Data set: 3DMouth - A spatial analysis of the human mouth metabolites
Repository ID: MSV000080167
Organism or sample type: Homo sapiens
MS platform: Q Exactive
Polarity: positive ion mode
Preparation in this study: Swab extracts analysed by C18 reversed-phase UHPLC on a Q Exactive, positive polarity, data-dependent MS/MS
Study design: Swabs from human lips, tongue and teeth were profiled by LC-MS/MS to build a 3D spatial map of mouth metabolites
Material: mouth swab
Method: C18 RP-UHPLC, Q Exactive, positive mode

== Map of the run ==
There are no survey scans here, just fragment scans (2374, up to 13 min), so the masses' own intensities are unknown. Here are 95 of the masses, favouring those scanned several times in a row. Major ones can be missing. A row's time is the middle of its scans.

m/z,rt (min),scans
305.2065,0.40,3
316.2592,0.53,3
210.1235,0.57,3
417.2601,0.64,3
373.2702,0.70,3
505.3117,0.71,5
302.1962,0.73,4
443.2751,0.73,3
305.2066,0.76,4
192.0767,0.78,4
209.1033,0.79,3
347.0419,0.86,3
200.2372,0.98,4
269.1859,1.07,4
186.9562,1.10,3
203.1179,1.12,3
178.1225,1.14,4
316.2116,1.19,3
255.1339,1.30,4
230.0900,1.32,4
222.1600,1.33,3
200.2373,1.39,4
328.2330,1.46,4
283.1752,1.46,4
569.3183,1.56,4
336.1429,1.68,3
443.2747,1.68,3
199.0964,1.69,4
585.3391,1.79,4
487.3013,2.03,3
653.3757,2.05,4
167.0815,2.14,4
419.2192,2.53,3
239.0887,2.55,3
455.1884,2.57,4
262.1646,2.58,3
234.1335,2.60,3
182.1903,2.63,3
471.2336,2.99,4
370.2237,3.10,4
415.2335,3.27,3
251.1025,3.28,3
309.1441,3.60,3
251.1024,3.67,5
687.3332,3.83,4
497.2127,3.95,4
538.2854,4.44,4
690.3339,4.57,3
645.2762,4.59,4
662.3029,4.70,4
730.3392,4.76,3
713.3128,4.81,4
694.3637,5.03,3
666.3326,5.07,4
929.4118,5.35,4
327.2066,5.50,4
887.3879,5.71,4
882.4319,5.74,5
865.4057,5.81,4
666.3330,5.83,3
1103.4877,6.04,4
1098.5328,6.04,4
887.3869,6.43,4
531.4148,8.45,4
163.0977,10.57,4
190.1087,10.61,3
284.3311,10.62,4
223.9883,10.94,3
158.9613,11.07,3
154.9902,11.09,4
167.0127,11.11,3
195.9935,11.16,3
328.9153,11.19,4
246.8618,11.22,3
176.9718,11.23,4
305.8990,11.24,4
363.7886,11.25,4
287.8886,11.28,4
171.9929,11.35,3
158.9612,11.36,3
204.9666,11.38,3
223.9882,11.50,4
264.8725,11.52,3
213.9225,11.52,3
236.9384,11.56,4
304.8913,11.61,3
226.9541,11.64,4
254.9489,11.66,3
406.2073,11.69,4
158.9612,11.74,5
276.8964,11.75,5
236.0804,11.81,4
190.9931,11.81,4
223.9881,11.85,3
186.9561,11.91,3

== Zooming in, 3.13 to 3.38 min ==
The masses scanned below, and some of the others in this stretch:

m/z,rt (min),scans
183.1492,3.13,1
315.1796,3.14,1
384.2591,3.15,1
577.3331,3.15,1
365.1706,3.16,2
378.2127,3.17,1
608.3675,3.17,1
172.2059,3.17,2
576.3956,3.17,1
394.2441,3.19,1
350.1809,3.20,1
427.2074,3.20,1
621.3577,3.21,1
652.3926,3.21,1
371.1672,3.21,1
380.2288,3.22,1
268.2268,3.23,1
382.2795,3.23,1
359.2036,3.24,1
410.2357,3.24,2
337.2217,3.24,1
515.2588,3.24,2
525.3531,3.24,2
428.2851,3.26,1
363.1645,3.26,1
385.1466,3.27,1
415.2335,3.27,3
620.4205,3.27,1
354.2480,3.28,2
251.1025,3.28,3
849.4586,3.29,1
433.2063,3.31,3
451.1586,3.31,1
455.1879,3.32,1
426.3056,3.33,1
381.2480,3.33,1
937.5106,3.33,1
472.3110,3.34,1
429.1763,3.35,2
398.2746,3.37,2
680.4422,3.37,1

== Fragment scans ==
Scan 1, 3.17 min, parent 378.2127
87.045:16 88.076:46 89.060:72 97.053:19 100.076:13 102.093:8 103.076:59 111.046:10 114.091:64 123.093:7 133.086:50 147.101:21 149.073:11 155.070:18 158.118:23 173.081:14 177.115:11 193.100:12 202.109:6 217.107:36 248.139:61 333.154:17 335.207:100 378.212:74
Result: Best ion formula, uncertain: C17H32NO8+. This scan alone may not settle the call. (p = 0.76).
Peak formulas, by exact mass:
  378.212 = C17H32NO8+ precursor
  335.207 = C16H31O7+ loss of HNCO
  333.154 = C15H25O8+ loss of C2H7N
  217.107 = C10H17O5+
  202.109 = C9H16NO4+
  193.100 = C15H13+
  158.118 = C8H16NO2+
  147.101 = C7H15O3+
  133.086 = C6H13O3+
  114.091 = C6H12NO+
  111.046 = C6H7O2+
  103.076 = C5H11O2+
  102.093 = C5H12NO+
  100.076 = C5H10NO+
  89.060 = C4H9O2+
  88.076 = C4H10NO+
  87.045 = C4H7O2+

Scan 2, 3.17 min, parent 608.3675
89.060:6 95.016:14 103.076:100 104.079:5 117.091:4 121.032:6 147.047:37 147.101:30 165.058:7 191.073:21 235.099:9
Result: Best ion formula, uncertain: C26H58NO12S+. (p = 0.85).
Peak formulas, by exact mass:
  165.058 = C6H13O3S+
  147.101 = C7H15O3+
  147.047 = C6H11O2S+
  121.032 = C4H9O2S+
  117.091 = C6H13O2+
  103.076 = C5H11O2+
  95.016 = C2H7O2S+
  89.060 = C4H9O2+

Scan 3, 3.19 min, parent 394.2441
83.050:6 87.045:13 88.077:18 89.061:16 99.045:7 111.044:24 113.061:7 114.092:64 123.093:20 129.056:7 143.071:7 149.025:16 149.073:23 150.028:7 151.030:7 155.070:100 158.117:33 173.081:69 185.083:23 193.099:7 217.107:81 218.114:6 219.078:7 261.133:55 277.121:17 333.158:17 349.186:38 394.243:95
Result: Ion C18H36NO8+, likely [M+H]+ of C18H35NO8; structure open. (p = 0.71).
Peak formulas, by exact mass:
  394.243 = C18H36NO8+ precursor
  349.186 = C16H29O8+ loss of C2H7N
  261.133 = C12H21O6+
  217.107 = C10H17O5+
  185.083 = C9H13O4+
  158.117 = C8H16NO2+
  149.025 = C8H5O3+
  143.071 = C7H11O3+
  129.056 = C6H9O3+
  114.092 = C6H12NO+
  113.061 = C6H9O2+
  111.044 = C6H7O2+
  99.045 = C5H7O2+
  89.061 = C4H9O2+
  88.077 = C4H10NO+
  87.045 = C4H7O2+
  83.050 = C5H7O+

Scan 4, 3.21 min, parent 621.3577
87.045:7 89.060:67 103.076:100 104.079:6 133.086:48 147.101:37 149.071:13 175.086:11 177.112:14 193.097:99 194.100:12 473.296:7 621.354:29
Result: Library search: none. No confident formula. Low-mass fragments fit 89.060 C4H9O2+, 87.045 C4H7O2+. Often a marker: 89.060 (polyethylene glycol unit); isomers are possible.

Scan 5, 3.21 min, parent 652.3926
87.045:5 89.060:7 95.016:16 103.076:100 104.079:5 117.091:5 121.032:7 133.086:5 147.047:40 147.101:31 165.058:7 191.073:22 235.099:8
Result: Best ion formula, uncertain: C28H62NO13S+. (p = 0.53).
Peak formulas, by exact mass:
  165.058 = C6H13O3S+
  147.101 = C7H15O3+
  147.047 = C6H11O2S+
  133.086 = C6H13O3+
  121.032 = C4H9O2S+
  117.091 = C6H13O2+
  103.076 = C5H11O2+
  95.016 = C2H7O2S+
  89.060 = C4H9O2+
  87.045 = C4H7O2+

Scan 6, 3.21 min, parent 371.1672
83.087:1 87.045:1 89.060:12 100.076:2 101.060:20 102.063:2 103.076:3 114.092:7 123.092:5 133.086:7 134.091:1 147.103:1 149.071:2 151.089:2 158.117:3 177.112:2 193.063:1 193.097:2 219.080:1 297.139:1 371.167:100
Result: Ion C16H28NaO8+, likely [M+Na]+ of C16H28O8; structure open. Another ion of the same compound would help confirm this. (p = 0.84).
Peak formulas, by exact mass:
  371.167 = C16H28NaO8+ precursor
  177.112 = C8H17O4+
  147.103 = C7H15O3+
  133.086 = C6H13O3+
  103.076 = C5H11O2+
  101.060 = C5H9O2+
  89.060 = C4H9O2+
  87.045 = C4H7O2+
  83.087 = C6H11+

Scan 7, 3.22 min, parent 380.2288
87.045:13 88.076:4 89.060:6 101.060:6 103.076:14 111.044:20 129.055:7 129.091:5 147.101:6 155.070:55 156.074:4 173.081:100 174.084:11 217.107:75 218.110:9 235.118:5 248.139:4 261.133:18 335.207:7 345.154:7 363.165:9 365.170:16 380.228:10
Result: Best ion formula, uncertain: C17H34NO8+. (p = 0.75).
Peak formulas, by exact mass:
  380.228 = C17H34NO8+ precursor
  335.207 = C16H31O7+ loss of CH3NO
  261.133 = C12H21O6+
  235.118 = C10H19O6+
  217.107 = C10H17O5+
  147.101 = C7H15O3+
  129.091 = C7H13O2+
  129.055 = C6H9O3+
  111.044 = C6H7O2+
  103.076 = C5H11O2+
  101.060 = C5H9O2+
  89.060 = C4H9O2+
  87.045 = C4H7O2+

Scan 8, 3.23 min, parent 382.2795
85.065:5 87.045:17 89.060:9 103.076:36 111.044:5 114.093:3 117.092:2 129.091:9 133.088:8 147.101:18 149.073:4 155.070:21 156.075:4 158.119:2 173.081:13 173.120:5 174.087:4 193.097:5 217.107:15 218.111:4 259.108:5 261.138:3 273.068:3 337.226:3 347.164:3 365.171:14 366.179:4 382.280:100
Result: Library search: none. Tentative formulas, best first: C18H40NO7+, score 0.38. Low-mass fragments fit 89.060 C4H9O2+, 87.045 C4H7O2+. Often a marker: 89.060 (polyethylene glycol unit); isomers are possible.

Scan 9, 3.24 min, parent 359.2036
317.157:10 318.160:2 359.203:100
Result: Ion C16H32NaO7+, likely [M+Na]+ of C16H32O7; structure open. This scan alone may not settle the call. (p = 0.75).
Peak formulas, by exact mass:
  359.203 = C16H32NaO7+ precursor
  317.157 = C13H26NaO7+ loss of C3H6
Chance of each structure for C16H32O7 [M+Na]+:
  C=CCOCCOCCOCCOCCOCCOCCOC 0.20
  not listed 0.80

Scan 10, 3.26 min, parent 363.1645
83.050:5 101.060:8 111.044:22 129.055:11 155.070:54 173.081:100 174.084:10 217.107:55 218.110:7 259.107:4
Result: [M+H]+ of C16H26O9; best candidate, uncertain: O=C(O)CCCCC(=O)OCCOCCOC(=O)CCCCC(=O)O. (p = 0.57). Class: Carboxylic acids and derivatives.
Peak formulas, by exact mass:
  217.107 = C10H17O5+
  129.055 = C6H9O3+
  111.044 = C6H7O2+
  101.060 = C5H9O2+
  83.050 = C5H7O+
Chance of each structure for C16H26O9 [M+H]+:
  O=C(O)CCCCC(=O)OCCOCCOC(=O)CCCCC(=O)O 0.57
  not listed 0.43

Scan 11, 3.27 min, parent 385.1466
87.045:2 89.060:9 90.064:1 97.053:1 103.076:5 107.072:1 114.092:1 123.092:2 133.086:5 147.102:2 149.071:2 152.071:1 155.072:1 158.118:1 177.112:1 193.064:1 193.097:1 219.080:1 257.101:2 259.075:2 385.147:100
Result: Appears at about the same time as scan 10, and together they fit one molecule, C16H26O9, as [M+H]+ there and [M+Na]+ here. That would make the ion C16H26NaO9+.
Peak formulas, by exact mass:
  385.147 = C16H26NaO9+ precursor
  177.112 = C8H17O4+
  147.102 = C7H15O3+
  133.086 = C6H13O3+
  107.072 = C4H11O3+
  103.076 = C5H11O2+
  89.060 = C4H9O2+
  87.045 = C4H7O2+

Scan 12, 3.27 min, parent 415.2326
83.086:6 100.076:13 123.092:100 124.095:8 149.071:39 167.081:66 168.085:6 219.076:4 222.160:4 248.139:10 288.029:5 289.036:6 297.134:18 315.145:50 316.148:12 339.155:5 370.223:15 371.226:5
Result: Best ion formula, uncertain: C22H31N4O4+. (p = 0.78).
Peak formulas, by exact mass:
  315.145 = C16H19N4O3+
  297.134 = C16H17N4O2+
  248.139 = C13H18N3O2+
  222.160 = C12H20N3O+
  219.076 = C11H11N2O3+
  167.081 = C8H11N2O2+
  149.071 = C8H9N2O+
  123.092 = C7H11N2+
  100.076 = C5H10NO+
  83.086 = C6H11+

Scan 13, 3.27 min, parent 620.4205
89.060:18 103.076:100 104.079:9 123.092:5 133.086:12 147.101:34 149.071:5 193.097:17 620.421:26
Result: Ion C28H62NO13+, likely [M+NH4]+ of C28H58O13; structure open. (p = 0.78). Class: Organooxygen compounds.
Peak formulas, by exact mass:
  620.421 = C28H62NO13+ precursor
  147.101 = C7H15O3+
  133.086 = C6H13O3+
  103.076 = C5H11O2+
  89.060 = C4H9O2+

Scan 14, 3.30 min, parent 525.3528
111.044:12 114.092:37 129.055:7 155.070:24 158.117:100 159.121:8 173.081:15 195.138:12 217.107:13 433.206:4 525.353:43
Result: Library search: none. Tentative formulas, best first: C28H49N2O7+, score 0.13.

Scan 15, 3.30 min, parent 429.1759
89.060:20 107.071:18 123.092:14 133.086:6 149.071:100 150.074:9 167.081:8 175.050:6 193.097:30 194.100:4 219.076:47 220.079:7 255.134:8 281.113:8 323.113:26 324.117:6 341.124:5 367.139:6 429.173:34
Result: Best ion formula, uncertain: C21H25N4O6+. (p = 0.56).
Peak formulas, by exact mass:
  429.173 = C21H25N4O6+ precursor
  367.139 = C19H19N4O4+ loss of C2H6O2
  341.124 = C17H17N4O4+ loss of C4H8O2
  323.113 = C17H15N4O3+
  281.113 = C13H17N2O5+
  219.076 = C11H11N2O3+
  193.097 = C10H13N2O2+
  175.050 = C9H7N2O2+
  167.081 = C8H11N2O2+
  149.071 = C8H9N2O+
  123.092 = C7H11N2+
  107.071 = C4H11O3+
Chance of each structure for C21H24N4O6 [M+H]+:
  Cc1ccc(NC(=O)Nc2ccc(C)c(NC(=O)OCCOCCO)c2)cc1N=C=O (in silico) 0.14
  not listed 0.86

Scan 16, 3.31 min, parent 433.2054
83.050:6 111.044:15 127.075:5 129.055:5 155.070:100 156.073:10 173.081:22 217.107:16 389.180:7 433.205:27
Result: [M+H]+ of C20H32O10; best candidate, uncertain: 1,4,7,14,17,20-hexaoxacyclohexacosane-8,13,21,26-tetrone, O=C1CCCCC(=O)OCCOCCOC(=O)CCCCC(=O)OCCOCCO1. (p = 0.67). Class: Carboxylic acids and derivatives.
Peak formulas, by exact mass:
  433.205 = C20H33O10+ precursor
  389.180 = C18H29O9+ loss of C2H4O
  217.107 = C10H17O5+
  129.055 = C6H9O3+
  127.075 = C7H11O2+
  111.044 = C6H7O2+
  83.050 = C5H7O+
Chance of each structure for C20H32O10 [M+H]+:
  1,4,7,14,17,20-hexaoxacyclohexacosane-8,13,21,26-tetrone, O=C1CCCCC(=O)OCCOCCOC(=O)CCCCC(=O)OCCOCCO1 0.67
  not listed 0.33

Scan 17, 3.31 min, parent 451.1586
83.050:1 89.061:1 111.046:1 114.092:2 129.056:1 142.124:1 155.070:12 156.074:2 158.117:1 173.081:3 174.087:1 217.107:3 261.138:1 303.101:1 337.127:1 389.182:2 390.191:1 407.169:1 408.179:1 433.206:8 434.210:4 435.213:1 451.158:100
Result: Best ion formula, uncertain: C21H24N4NaO6+. Another ion of the same compound would help confirm this. (p = 0.78).
Peak formulas, by exact mass:
  451.158 = C21H24N4NaO6+ precursor
  407.169 = C20H24N4NaO4+ loss of CO2
  337.127 = C16H18N4NaO3+
  158.117 = C8H16NO2+
  142.124 = C8H16NO+
  129.056 = C6H9O3+
  114.092 = C6H12NO+
  111.046 = C6H7O2+
  83.050 = C5H7O+

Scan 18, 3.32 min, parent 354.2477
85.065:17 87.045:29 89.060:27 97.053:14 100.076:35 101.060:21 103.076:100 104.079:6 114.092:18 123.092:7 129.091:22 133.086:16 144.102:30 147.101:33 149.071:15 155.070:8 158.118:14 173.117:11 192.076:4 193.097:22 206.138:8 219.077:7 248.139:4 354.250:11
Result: Appears at about the same time as scan 9, and the two masses fit one molecule, C16H32O7, as [M+Na]+ there and [M+NH4]+ here. So this ion is probably C16H36NO7+.
Peak formulas, by exact mass:
  354.250 = C16H36NO7+ precursor
  206.138 = C9H20NO4+
  173.117 = C9H17O3+
  158.118 = C8H16NO2+
  147.101 = C7H15O3+
  133.086 = C6H13O3+
  129.091 = C7H13O2+
  103.076 = C5H11O2+
  101.060 = C5H9O2+
  89.060 = C4H9O2+
  87.045 = C4H7O2+
  85.065 = C5H9O+

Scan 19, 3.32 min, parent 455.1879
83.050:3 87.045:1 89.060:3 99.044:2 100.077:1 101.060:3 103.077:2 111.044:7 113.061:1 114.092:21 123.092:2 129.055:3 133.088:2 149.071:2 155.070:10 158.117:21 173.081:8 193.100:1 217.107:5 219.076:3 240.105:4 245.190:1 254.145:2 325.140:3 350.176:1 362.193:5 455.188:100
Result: The ion is C20H32NaO10+. Another ion of the same compound would help confirm this.

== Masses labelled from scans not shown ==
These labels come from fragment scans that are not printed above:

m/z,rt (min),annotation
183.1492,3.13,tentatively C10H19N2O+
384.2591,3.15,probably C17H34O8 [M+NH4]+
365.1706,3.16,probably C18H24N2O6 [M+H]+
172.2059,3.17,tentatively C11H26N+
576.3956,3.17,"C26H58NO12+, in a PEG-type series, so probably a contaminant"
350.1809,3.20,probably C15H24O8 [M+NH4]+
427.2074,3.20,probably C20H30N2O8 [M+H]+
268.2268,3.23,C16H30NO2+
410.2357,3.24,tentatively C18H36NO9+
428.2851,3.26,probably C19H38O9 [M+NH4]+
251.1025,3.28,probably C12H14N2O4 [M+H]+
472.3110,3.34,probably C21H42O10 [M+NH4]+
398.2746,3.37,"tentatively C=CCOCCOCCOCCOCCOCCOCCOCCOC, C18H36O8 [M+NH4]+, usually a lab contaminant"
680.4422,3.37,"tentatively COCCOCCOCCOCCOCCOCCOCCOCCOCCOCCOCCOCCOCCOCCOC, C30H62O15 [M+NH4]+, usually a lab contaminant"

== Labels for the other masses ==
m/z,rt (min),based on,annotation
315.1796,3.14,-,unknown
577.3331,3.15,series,"probably an ethoxylated polymer, in a series with steps of C2H4O"
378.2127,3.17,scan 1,tentatively C17H32NO8+
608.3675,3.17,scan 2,"tentatively C26H58NO12S+, in a PEG-type series, so probably a contaminant"
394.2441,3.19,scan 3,probably C18H35NO8 [M+H]+
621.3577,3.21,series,"probably an ethoxylated polymer, in a series with steps of C2H4O"
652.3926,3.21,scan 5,"tentatively C28H62NO13S+, in a PEG-type series, so probably a contaminant"
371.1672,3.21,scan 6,probably C16H28O8 [M+Na]+
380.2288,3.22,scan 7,tentatively C17H34NO8+
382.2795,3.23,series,"probably an ethoxylated polymer, in a series with steps of C2H4O"
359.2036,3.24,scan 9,probably C16H32O7 [M+Na]+
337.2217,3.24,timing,probably [M+H]+ of the molecule that gives 359.2036 (C16H32O7)
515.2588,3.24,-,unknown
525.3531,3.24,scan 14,unknown
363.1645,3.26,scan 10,"tentatively O=C(O)CCCCC(=O)OCCOCCOC(=O)CCCCC(=O)O, C16H26O9 [M+H]+, usually a lab contaminant"
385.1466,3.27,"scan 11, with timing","probably [M+Na]+ of the molecule that gives 363.1645 (tentatively O=C(O)CCCCC(=O)OCCOCCOC(=O)CCCCC(=O)O), usually a lab contaminant"
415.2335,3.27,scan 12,tentatively C22H31N4O4+
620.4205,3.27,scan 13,"probably C28H58O13 [M+NH4]+, in a PEG-type series, so probably a contaminant"
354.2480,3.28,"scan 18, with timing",probably [M+NH4]+ of the molecule that gives 359.2036 (C16H32O7)
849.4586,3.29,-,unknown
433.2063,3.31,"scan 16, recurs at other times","tentatively 1,4,7,14,17,20-hexaoxacyclohexacosane-8,13,21,26-tetrone, C20H32O10 [M+H]+, usually a lab contaminant (perhaps background, or a peak's tail)"
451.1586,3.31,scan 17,tentatively C21H24N4NaO6+
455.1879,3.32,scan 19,probably C20H32NaO10+
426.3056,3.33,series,"probably an ethoxylated polymer, in a series with steps of C2H4O"
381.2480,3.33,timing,"probably [M+H]+ of the molecule that gives 398.2746 (tentatively C=CCOCCOCCOCCOCCOCCOCCOCCOC), usually a lab contaminant"
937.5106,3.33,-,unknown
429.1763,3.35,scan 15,tentatively C21H25N4O6+

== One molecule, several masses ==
- At 3.24 min, 3 masses probably come from one molecule, C16H32O7: 359.2036 [M+Na]+, 337.2217 [M+H]+ and 354.2480 [M+NH4]+.
- At 3.26 min, 2 masses probably come from one molecule, tentatively O=C(O)CCCCC(=O)OCCOCCOC(=O)CCCCC(=O)O (C16H26O9), usually a lab contaminant: 363.1645 [M+H]+ and 385.1466 [M+Na]+.
- At 3.37 min, 2 masses probably come from one molecule, tentatively C=CCOCCOCCOCCOCCOCCOCCOCCOC (C18H36O8), usually a lab contaminant: 398.2746 [M+NH4]+ and 381.2480 [M+H]+.